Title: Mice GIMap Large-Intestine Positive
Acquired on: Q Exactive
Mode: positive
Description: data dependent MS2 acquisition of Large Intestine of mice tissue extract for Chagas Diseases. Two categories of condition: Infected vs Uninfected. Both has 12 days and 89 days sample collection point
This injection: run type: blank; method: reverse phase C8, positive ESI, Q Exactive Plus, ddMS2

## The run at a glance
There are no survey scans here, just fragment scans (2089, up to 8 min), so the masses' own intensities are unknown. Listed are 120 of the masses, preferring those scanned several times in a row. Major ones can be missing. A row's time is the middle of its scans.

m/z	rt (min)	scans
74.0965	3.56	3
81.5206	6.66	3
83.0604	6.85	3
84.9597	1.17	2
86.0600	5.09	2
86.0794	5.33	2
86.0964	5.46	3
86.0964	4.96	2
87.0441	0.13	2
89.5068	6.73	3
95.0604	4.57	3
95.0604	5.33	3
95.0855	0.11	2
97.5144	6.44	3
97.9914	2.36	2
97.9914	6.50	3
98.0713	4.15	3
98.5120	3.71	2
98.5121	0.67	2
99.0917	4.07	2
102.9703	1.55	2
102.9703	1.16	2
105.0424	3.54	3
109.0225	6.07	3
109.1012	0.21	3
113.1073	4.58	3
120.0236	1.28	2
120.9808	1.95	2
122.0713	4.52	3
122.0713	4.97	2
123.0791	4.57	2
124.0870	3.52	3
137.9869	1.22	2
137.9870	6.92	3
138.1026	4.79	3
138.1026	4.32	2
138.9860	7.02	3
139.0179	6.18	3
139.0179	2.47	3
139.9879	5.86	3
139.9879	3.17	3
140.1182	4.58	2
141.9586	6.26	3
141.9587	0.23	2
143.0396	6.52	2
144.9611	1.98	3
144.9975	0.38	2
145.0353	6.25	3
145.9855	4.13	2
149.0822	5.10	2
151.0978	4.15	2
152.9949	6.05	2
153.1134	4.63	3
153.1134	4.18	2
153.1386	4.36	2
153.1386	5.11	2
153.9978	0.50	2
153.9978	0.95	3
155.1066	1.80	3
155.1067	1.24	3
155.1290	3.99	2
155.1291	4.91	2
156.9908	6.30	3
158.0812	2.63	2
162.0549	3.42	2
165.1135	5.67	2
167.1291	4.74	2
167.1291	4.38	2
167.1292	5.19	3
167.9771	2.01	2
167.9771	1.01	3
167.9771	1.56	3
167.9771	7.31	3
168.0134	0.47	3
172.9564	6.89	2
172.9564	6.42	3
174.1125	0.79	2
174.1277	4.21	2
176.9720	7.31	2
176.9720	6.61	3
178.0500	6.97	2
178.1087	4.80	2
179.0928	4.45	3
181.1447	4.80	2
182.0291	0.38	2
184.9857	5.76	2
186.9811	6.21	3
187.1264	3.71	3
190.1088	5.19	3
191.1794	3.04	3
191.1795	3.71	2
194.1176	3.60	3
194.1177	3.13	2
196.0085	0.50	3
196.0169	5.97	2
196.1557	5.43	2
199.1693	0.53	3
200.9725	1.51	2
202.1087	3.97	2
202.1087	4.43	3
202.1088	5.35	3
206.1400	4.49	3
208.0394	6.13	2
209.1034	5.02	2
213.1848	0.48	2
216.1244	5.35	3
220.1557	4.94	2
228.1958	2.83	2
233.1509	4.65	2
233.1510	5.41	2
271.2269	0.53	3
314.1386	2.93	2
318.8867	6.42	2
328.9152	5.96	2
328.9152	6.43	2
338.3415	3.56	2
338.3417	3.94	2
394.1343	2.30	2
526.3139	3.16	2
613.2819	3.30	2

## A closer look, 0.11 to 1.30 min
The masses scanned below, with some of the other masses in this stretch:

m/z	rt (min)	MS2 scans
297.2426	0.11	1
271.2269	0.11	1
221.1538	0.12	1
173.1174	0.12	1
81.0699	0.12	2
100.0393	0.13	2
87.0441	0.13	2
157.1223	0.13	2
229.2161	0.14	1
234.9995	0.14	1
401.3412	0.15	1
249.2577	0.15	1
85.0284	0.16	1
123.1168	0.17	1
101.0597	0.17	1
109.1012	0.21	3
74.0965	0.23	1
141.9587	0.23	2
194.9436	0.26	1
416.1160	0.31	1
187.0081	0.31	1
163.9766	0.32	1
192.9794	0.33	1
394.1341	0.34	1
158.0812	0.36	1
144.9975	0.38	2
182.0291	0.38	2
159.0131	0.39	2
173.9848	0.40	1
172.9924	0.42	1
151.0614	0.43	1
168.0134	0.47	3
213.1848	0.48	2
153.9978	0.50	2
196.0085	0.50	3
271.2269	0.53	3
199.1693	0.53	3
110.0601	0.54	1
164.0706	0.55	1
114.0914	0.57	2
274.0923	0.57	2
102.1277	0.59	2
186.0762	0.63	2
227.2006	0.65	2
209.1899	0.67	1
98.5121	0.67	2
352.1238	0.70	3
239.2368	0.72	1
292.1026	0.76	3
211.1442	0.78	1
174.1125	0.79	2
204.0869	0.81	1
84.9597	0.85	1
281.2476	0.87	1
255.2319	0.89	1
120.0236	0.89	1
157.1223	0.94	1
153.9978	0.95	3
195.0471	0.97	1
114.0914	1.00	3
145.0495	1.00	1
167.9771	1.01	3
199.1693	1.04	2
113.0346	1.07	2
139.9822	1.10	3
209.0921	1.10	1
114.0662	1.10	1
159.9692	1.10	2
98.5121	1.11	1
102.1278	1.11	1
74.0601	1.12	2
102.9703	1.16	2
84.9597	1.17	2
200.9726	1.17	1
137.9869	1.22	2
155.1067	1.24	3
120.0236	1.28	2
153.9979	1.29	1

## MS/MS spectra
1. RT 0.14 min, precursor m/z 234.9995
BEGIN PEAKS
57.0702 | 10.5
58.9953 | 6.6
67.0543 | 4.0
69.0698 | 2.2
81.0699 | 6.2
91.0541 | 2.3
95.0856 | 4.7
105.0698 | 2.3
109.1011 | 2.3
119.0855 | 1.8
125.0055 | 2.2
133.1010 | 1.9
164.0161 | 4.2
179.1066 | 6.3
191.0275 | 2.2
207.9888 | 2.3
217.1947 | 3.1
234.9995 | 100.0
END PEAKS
Ion C10H7N2OS2+, likely [M+H]+ of C10H6N2OS2; structure open.

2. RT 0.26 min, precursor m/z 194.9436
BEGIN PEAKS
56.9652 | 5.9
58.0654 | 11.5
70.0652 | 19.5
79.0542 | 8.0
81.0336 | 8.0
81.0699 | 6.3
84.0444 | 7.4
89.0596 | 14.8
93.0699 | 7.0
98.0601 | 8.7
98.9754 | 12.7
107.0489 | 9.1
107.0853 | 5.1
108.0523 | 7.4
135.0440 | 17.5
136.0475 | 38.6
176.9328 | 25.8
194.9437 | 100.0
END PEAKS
Mass differences fit H2O to 176.9328.

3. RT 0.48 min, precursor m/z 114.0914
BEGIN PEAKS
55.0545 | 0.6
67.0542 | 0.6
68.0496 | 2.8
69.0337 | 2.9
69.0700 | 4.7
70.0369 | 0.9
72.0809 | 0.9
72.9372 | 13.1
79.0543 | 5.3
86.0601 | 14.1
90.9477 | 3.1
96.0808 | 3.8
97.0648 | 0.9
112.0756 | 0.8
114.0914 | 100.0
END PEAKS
Ion C6H12NO+, likely [M+H]+ of C6H11NO; structure open. Confidence 0.93.
Peaks:
  114.0914 C6H12NO+ precursor
  97.0648 C6H9O+
  96.0808 C6H10N+
  86.0601 C4H8NO+
  79.0543 C6H7+
  72.0809 C4H10N+
  69.0700 C5H9+
  69.0337 C4H5O+
  68.0496 C4H6N+
  67.0542 C5H7+
  55.0545 C4H7+
Structure candidates for C6H11NO [M+H]+, most likely first:
  0.40 Caprolactam, OC1=NCCCCC1
  0.60 something else

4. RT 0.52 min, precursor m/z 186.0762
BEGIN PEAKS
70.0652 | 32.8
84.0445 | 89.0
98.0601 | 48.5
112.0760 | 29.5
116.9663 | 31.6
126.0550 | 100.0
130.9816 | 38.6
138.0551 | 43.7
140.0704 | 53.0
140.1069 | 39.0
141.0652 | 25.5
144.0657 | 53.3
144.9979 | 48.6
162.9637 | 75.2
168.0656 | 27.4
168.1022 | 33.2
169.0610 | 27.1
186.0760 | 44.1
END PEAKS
Ion formula C8H12NO4+; adduct and structure open. Confidence 1.00.
Peaks:
  186.0760 C8H12NO4+ precursor
  168.0656 C8H10NO3+
  144.0657 C6H10NO3+
  140.0704 C7H10NO2+
  138.0551 C7H8NO2+
  126.0550 C6H8NO2+
  112.0760 C6H10NO+
  98.0601 C5H8NO+
  84.0445 C4H6NO+
  70.0652 C4H8N+

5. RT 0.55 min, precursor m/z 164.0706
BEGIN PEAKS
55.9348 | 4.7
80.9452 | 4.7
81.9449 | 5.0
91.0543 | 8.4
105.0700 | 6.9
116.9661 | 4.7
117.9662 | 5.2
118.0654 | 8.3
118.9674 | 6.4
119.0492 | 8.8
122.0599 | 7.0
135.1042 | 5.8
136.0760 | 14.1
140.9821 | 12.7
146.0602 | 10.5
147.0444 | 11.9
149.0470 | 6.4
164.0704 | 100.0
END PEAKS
Ion formula C9H10NO2+; adduct and structure open. Confidence 0.98.
Peaks:
  164.0704 C9H10NO2+ precursor
  149.0470 C8H7NO2+•
  147.0444 C9H7O2+
  146.0602 C9H8NO+
  136.0760 C8H10NO+
  122.0599 C7H8NO+
  119.0492 C8H7O+
  118.0654 C8H8N+
  105.0700 C8H9+
  91.0543 C7H7+

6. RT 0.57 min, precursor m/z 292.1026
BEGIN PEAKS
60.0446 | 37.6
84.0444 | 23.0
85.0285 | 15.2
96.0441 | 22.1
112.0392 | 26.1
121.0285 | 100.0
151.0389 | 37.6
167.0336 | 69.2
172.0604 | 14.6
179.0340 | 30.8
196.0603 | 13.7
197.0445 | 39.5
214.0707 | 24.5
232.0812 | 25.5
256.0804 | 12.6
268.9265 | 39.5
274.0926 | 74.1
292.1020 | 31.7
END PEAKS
Ion formula C11H18NO8+; adduct and structure open. Confidence 1.00. Class: Organooxygen compounds.
Peaks:
  292.1020 C11H18NO8+ precursor
  274.0926 C11H16NO7+
  232.0812 C9H14NO6+
  214.0707 C9H12NO5+
  197.0445 C9H9O5+
  196.0603 C9H10NO4+
  179.0340 C9H7O4+
  172.0604 C7H10NO4+
  167.0336 C8H7O4+
  151.0389 C8H7O3+
  121.0285 C7H5O2+
  112.0392 C5H6NO2+
  96.0441 C5H6NO+
  85.0285 C4H5O2+
  84.0444 C4H6NO+
  60.0446 C2H6NO+

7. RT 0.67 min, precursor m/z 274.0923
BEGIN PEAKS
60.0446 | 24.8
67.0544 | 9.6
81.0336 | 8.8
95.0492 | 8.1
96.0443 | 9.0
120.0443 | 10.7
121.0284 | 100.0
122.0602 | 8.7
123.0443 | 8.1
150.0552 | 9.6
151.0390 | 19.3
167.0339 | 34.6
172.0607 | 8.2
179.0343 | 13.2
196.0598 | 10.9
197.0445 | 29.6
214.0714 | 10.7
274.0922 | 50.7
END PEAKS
Ion formula C11H16NO7+; adduct and structure open. Confidence 1.00. Class: Organooxygen compounds.
Peaks:
  274.0922 C11H16NO7+ precursor
  214.0714 C9H12NO5+
  197.0445 C9H9O5+
  196.0598 C9H10NO4+
  179.0343 C9H7O4+
  172.0607 C7H10NO4+
  167.0339 C8H7O4+
  151.0390 C8H7O3+
  150.0552 C8H8NO2+
  123.0443 C7H7O2+
  122.0602 C7H8NO+
  121.0284 C7H5O2+
  120.0443 C7H6NO+
  96.0443 C5H6NO+
  95.0492 C6H7O+
  81.0336 C5H5O+
  67.0544 C5H7+
  60.0446 C2H6NO+

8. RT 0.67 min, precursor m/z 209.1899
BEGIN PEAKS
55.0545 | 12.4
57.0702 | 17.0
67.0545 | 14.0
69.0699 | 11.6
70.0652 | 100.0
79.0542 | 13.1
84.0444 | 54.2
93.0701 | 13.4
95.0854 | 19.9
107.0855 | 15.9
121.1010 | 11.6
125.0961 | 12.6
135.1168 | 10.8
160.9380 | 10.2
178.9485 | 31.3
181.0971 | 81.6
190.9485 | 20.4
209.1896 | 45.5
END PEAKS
By mass alone: 135.1168 C10H15+, 125.0961 C8H13O+, 121.1010 C9H13+, 107.0855 C8H11+, 95.0854 C7H11+, 93.0701 C7H9+, 79.0542 C6H7+, 69.0699 C5H9+, 67.0545 C5H7+, 57.0702 C4H9+, 55.0545 C4H7+.

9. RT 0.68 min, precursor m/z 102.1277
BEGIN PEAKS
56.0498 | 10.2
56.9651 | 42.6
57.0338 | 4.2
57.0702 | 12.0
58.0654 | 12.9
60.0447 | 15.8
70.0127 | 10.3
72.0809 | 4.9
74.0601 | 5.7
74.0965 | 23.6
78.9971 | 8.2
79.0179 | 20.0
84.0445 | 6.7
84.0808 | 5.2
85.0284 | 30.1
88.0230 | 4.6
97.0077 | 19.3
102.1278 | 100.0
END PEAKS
Ion C6H16N+, likely [M+H]+ of C6H15N; structure open.

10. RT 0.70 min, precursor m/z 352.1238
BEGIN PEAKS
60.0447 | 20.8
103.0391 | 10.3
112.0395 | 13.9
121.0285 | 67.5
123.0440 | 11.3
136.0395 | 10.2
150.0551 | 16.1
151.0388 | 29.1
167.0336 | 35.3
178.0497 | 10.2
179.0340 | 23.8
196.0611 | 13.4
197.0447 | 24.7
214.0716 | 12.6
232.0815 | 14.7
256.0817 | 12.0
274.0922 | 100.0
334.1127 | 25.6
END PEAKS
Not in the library, but it fragments like Aceneuramic acid (CC(=O)NC(C(O)CC(=O)C(=O)O)C(O)C(O)C(O)CO) offset by +42.0106 = +C2H2O. Likely C13H21NO10, observed as [M+H]+.
Peaks:
  334.1127 C13H20NO9+
  274.0922 C11H16NO7+
  256.0817 C11H14NO6+
  232.0815 C9H14NO6+
  214.0716 C9H12NO5+
  179.0340 C9H7O4+
  178.0497 C9H8NO3+
  167.0336 C8H7O4+
  151.0388 C8H7O3+
  150.0551 C8H8NO2+
  136.0395 C7H6NO2+
  123.0440 C7H7O2+
  121.0285 C7H5O2+
  112.0395 C5H6NO2+
  103.0391 C4H7O3+
  60.0447 C2H6NO+

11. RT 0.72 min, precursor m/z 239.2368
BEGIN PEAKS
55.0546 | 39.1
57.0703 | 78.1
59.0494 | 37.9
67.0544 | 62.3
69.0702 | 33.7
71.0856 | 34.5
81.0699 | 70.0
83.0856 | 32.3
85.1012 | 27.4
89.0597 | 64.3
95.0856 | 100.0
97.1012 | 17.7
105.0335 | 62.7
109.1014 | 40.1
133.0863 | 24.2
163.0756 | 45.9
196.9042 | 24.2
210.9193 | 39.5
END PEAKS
Ion formula C16H31O+; adduct and structure open. Confidence 0.99.
Peaks:
  109.1014 C8H13+
  97.1012 C7H13+
  95.0856 C7H11+
  85.1012 C6H13+
  83.0856 C6H11+
  81.0699 C6H9+
  71.0856 C5H11+
  69.0702 C5H9+
  67.0544 C5H7+
  59.0494 C3H7O+
  57.0703 C4H9+
  55.0546 C4H7+
Structure candidates for C16H30O [M+H]+, most likely first:
  0.24 hexadec-1-yn-3-ol, C#CC(O)CCCCCCCCCCCCC
  0.03 hexadec-1-yn-5-ol, C#CCCC(O)CCCCCCCCCCC
  0.73 something else

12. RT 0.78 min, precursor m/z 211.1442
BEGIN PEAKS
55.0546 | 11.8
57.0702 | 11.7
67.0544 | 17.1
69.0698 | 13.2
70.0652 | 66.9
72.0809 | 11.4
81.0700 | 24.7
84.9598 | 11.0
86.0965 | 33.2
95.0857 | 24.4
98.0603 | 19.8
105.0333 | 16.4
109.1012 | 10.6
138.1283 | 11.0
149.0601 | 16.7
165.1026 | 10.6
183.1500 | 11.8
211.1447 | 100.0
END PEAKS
Ion formula C11H19N2O2+; adduct and structure open. Confidence 1.00.
Peaks:
  211.1447 C11H19N2O2+ precursor
  183.1500 C10H19N2O+
  165.1026 C9H13N2O+
  138.1283 C9H16N+
  109.1012 C8H13+
  105.0333 C7H5O+
  98.0603 C5H8NO+
  95.0857 C7H11+
  86.0965 C5H12N+
  81.0700 C6H9+
  72.0809 C4H10N+
  70.0652 C4H8N+
  69.0698 C5H9+
  67.0544 C5H7+
  57.0702 C4H9+
  55.0546 C4H7+

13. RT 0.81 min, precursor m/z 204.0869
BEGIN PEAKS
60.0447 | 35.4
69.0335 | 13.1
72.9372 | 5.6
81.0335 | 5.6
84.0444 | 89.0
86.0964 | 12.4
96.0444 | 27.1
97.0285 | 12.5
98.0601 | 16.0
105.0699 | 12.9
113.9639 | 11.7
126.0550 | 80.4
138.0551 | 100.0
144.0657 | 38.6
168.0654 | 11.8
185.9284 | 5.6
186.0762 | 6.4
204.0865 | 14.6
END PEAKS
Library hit: N-acetylglucosamine; C8H15NO6; [M+H-H2O]+; CC(=O)NC1C(O)OC(CO)C(O)C1O. The spectrum does not separate it from N-Acetyl-D-Mannosamine (CC(=O)NC(C=O)C(O)C(O)C(O)CO).
Peaks:
  204.0865 C8H14NO5+ precursor
  186.0762 C8H12NO4+
  168.0654 C8H10NO3+
  144.0657 C6H10NO3+
  138.0551 C7H8NO2+
  126.0550 C6H8NO2+
  98.0601 C5H8NO+
  97.0285 C5H5O2+
  96.0444 C5H6NO+
  84.0444 C4H6NO+
  81.0335 C5H5O+
  69.0335 C4H5O+
  60.0447 C2H6NO+

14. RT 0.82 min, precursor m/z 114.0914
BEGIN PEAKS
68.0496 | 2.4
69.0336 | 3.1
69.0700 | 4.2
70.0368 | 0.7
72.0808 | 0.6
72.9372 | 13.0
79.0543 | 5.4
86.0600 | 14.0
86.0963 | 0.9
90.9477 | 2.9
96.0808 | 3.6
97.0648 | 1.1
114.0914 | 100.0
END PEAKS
Ion C6H12NO+, likely [M+H]+ of C6H11NO; structure open. Confidence 0.93.
Peaks:
  114.0914 C6H12NO+ precursor
  97.0648 C6H9O+
  96.0808 C6H10N+
  86.0963 C5H12N+
  86.0600 C4H8NO+
  79.0543 C6H7+
  72.0808 C4H10N+
  69.0700 C5H9+
  69.0336 C4H5O+
  68.0496 C4H6N+
Structure candidates for C6H11NO [M+H]+, most likely first:
  0.40 Caprolactam, OC1=NCCCCC1
  0.60 something else

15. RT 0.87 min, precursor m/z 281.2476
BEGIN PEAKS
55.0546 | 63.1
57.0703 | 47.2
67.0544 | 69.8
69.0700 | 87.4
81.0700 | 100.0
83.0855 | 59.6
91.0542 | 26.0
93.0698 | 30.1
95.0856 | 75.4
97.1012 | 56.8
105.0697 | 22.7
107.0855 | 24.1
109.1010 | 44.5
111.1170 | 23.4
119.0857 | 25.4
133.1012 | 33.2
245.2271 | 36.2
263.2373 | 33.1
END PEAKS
Ion formula C18H33O2+; adduct and structure open. Confidence 1.00. Class: Fatty Acyls.
Peaks:
  263.2373 C18H31O+
  245.2271 C18H29+
  133.1012 C10H13+
  119.0857 C9H11+
  111.1170 C8H15+
  109.1010 C8H13+
  107.0855 C8H11+
  105.0697 C8H9+
  97.1012 C7H13+
  95.0856 C7H11+
  93.0698 C7H9+
  91.0542 C7H7+
  83.0855 C6H11+
  81.0700 C6H9+
  69.0700 C5H9+
  67.0544 C5H7+
  57.0703 C4H9+
  55.0546 C4H7+

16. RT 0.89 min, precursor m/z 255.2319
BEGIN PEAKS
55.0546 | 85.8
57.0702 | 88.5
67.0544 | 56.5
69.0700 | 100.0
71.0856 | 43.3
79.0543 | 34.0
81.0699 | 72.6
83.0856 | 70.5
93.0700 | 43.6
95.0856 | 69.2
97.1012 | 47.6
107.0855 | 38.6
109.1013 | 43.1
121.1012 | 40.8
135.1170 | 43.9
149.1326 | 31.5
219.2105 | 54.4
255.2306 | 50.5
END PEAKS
Ion formula C16H31O2+; adduct and structure open. Confidence 1.00. Class: Fatty Acyls.
Peaks:
  255.2306 C16H31O2+ precursor
  219.2105 C16H27+
  135.1170 C10H15+
  121.1012 C9H13+
  109.1013 C8H13+
  107.0855 C8H11+
  97.1012 C7H13+
  95.0856 C7H11+
  93.0700 C7H9+
  83.0856 C6H11+
  81.0699 C6H9+
  79.0543 C6H7+
  71.0856 C5H11+
  69.0700 C5H9+
  67.0544 C5H7+
  57.0702 C4H9+
  55.0546 C4H7+

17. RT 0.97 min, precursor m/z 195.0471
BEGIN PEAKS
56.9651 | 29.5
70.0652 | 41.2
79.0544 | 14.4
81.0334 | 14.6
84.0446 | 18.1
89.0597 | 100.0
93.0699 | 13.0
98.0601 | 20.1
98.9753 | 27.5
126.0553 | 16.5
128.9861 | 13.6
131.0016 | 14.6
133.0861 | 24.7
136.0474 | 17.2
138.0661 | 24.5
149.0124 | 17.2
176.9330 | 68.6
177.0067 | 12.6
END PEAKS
By mass alone: 93.0699 C7H9+, 81.0334 C5H5O+, 79.0544 C6H7+.

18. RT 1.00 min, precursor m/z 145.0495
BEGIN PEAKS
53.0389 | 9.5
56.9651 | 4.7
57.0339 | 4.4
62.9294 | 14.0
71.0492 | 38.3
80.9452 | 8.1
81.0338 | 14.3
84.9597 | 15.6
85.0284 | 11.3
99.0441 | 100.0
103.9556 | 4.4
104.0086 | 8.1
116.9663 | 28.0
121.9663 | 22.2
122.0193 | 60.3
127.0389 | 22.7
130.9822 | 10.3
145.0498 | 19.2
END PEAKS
Ion formula C6H9O4+; adduct and structure open. Confidence 0.99.
Peaks:
  145.0498 C6H9O4+ precursor
  127.0389 C6H7O3+
  99.0441 C5H7O2+
  85.0284 C4H5O2+
  81.0338 C5H5O+
  71.0492 C4H7O+
  57.0339 C3H5O+
  53.0389 C4H5+

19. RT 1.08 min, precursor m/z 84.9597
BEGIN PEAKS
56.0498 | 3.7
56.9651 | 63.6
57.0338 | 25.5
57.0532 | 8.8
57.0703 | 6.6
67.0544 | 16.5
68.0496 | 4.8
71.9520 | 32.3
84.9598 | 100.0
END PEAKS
Mass differences fit CO to 56.9651.

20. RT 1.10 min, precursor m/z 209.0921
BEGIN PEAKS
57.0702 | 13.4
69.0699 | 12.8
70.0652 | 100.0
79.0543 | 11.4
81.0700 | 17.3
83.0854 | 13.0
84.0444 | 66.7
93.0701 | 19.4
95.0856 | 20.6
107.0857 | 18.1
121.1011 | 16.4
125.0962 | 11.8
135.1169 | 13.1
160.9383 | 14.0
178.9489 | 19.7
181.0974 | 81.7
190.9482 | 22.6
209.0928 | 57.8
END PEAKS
Best ion formula, uncertain: C10H13N2O3+. Confidence 0.71.
Peaks:
  209.0928 C10H13N2O3+ precursor
  181.0974 C9H13N2O2+
  125.0962 C8H13O+
  121.1011 C9H13+
  107.0857 C8H11+
  95.0856 C7H11+
  93.0701 C7H9+
  84.0444 C4H6NO+
  83.0854 C6H11+
  81.0700 C6H9+
  79.0543 C6H7+
  70.0652 C4H8N+
  69.0699 C5H9+
  57.0702 C4H9+
Structure candidates, most likely first:
  0.39 Cyclo(Pro-Glu), O=C(O)CCC1NC(=O)C2CCCN2C1=O as [M+H-H2O]+
  0.07 1,7-diazatricyclo[7.3.0.03,7]dodecane-2,6,8-trione, O=C1C2CCC(=O)N2C(=O)C2CCCN12 as [M+H]+
  0.04 PyroGlu-Pro, O=C1CCC(C(=O)N2CCCC2C(=O)O)N1 as [M+H-H2O]+
  0.50 something else

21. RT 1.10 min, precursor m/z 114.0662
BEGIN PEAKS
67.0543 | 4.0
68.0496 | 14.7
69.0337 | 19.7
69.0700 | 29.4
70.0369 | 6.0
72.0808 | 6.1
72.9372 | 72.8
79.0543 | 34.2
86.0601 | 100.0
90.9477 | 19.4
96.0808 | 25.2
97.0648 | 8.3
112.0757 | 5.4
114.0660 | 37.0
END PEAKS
Best ion formula, uncertain: C4H8N3O+.

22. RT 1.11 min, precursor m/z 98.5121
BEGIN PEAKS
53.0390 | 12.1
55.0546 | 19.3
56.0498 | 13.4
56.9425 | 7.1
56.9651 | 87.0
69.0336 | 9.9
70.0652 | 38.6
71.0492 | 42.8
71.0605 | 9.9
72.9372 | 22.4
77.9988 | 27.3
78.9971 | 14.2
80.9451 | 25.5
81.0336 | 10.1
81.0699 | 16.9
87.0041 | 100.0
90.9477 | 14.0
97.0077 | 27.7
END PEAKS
No annotation.

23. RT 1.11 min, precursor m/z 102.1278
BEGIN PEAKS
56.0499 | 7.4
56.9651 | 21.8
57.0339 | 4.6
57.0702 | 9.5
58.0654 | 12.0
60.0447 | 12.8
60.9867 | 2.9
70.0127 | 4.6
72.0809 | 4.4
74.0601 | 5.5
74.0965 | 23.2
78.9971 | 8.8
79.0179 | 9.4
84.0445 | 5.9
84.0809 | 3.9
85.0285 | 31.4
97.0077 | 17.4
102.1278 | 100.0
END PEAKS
Ion C6H16N+, likely [M+H]+ of C6H15N; structure open.

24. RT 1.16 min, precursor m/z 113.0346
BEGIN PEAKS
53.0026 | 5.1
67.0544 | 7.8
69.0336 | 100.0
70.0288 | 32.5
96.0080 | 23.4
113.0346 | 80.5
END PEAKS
Ion formula C4H5N2O2+; adduct and structure open.

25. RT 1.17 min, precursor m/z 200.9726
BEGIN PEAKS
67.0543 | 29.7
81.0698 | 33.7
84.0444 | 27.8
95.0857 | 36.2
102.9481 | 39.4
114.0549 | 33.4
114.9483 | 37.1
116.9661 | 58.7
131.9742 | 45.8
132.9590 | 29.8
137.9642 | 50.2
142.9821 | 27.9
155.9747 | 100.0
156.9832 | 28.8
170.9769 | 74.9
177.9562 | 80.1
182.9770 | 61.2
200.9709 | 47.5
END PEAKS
Reads as inorganic or metal-containing ion. Confidence 0.80.

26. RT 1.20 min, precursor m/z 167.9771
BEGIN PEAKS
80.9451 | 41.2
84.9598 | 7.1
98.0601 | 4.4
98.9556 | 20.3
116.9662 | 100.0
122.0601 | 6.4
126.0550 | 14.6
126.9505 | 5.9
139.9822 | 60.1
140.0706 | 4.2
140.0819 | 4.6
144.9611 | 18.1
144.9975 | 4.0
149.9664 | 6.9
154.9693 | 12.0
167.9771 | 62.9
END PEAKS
Reads as inorganic or metal-containing ion. A better scan would help confirm this. Confidence 0.78.

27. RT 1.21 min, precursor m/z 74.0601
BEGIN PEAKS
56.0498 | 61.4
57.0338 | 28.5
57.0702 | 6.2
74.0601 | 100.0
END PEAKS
[M+H]+ of C3H7NO; best candidate, uncertain: Aminoacetone, CC(=O)CN. Confidence 0.52.
Peaks:
  74.0601 C3H8NO+ precursor
  57.0338 C3H5O+
  56.0498 C3H6N+
Structure candidates for C3H7NO [M+H]+, most likely first:
  0.52 Aminoacetone, CC(=O)CN
  0.48 something else

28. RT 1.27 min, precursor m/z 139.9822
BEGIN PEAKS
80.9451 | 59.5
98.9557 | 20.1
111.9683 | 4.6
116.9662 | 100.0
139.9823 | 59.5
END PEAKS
Reads as inorganic or metal-containing ion. Confidence 0.80.

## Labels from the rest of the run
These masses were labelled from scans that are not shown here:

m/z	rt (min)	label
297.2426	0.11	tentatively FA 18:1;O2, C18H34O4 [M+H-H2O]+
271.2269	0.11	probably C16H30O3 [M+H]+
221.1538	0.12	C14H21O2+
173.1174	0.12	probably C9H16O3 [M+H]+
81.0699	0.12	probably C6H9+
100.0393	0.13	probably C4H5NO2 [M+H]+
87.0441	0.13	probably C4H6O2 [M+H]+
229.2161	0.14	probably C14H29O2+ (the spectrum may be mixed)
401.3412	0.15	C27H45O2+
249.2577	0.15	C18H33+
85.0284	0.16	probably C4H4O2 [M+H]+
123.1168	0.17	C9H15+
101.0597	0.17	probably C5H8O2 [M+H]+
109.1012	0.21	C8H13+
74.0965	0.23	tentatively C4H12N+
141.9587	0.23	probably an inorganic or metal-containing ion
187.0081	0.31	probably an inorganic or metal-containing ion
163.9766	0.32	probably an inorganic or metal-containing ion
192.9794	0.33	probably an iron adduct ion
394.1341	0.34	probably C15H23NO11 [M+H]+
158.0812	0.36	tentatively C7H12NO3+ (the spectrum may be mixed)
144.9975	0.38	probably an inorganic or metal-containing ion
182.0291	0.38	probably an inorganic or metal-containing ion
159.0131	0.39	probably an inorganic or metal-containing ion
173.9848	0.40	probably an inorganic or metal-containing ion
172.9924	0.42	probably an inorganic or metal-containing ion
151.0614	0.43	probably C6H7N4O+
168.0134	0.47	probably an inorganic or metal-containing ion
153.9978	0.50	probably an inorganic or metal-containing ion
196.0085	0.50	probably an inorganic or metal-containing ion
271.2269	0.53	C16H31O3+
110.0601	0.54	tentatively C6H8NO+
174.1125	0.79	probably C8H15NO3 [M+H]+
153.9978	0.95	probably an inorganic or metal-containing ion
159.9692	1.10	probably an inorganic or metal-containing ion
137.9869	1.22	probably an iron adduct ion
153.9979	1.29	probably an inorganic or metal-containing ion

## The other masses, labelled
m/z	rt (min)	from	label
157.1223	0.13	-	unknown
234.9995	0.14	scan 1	probably C10H6N2OS2 [M+H]+
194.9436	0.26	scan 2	unknown
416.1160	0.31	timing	probably [M+Na]+ of the molecule that gives 394.1341 (C15H23NO11)
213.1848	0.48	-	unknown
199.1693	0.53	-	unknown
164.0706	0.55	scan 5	C9H10NO2+
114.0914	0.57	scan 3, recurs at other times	probably C6H11NO [M+H]+ (perhaps background, or a peak's tail)
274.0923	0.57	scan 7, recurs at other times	C11H16NO7+ (perhaps background, or a peak's tail)
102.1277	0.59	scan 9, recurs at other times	probably C6H15N [M+H]+ (perhaps background, or a peak's tail)
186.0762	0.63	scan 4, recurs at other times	C8H12NO4+ (perhaps background, or a peak's tail)
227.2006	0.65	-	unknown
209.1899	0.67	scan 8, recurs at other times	unknown (perhaps background, or a peak's tail)
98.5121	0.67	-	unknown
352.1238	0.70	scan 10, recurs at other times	probably C13H21NO10 [M+H]+ (perhaps background, or a peak's tail)
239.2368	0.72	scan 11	C16H31O+
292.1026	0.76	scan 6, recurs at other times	C11H18NO8+ (perhaps background, or a peak's tail)
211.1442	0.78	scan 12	C11H19N2O2+
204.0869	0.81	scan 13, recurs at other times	putatively N-acetylglucosamine or an isomer, C8H15NO6 [M+H-H2O]+ (perhaps background, or a peak's tail)
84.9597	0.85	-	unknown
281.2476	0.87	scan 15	C18H33O2+
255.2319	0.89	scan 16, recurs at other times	C16H31O2+ (perhaps background, or a peak's tail)
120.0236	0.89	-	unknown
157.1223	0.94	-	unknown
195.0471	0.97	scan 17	unknown
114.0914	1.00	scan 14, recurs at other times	probably C6H11NO [M+H]+ (perhaps background, or a peak's tail)
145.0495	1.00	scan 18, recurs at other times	C6H9O4+ (perhaps background, or a peak's tail)
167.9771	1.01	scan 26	probably an inorganic or metal-containing ion
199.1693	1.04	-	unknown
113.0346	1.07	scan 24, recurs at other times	probably C4H5N2O2+ (perhaps background, or a peak's tail)
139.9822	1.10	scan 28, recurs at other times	probably an inorganic or metal-containing ion (perhaps background, or a peak's tail)
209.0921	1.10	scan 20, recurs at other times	tentatively C10H13N2O3+ (perhaps background, or a peak's tail)
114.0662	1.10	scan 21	tentatively C4H8N3O+
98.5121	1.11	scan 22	unknown
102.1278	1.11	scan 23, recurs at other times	probably C6H15N [M+H]+ (perhaps background, or a peak's tail)
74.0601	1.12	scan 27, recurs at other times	tentatively Aminoacetone, C3H7NO [M+H]+ (perhaps background, or a peak's tail)
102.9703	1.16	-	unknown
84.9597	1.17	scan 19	unknown
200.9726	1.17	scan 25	probably an inorganic or metal-containing ion
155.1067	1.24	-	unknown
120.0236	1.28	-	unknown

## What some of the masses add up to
- At 0.34 min, 2 masses probably come from one molecule, C15H23NO11: 394.1341 [M+H]+ and 416.1160 [M+Na]+.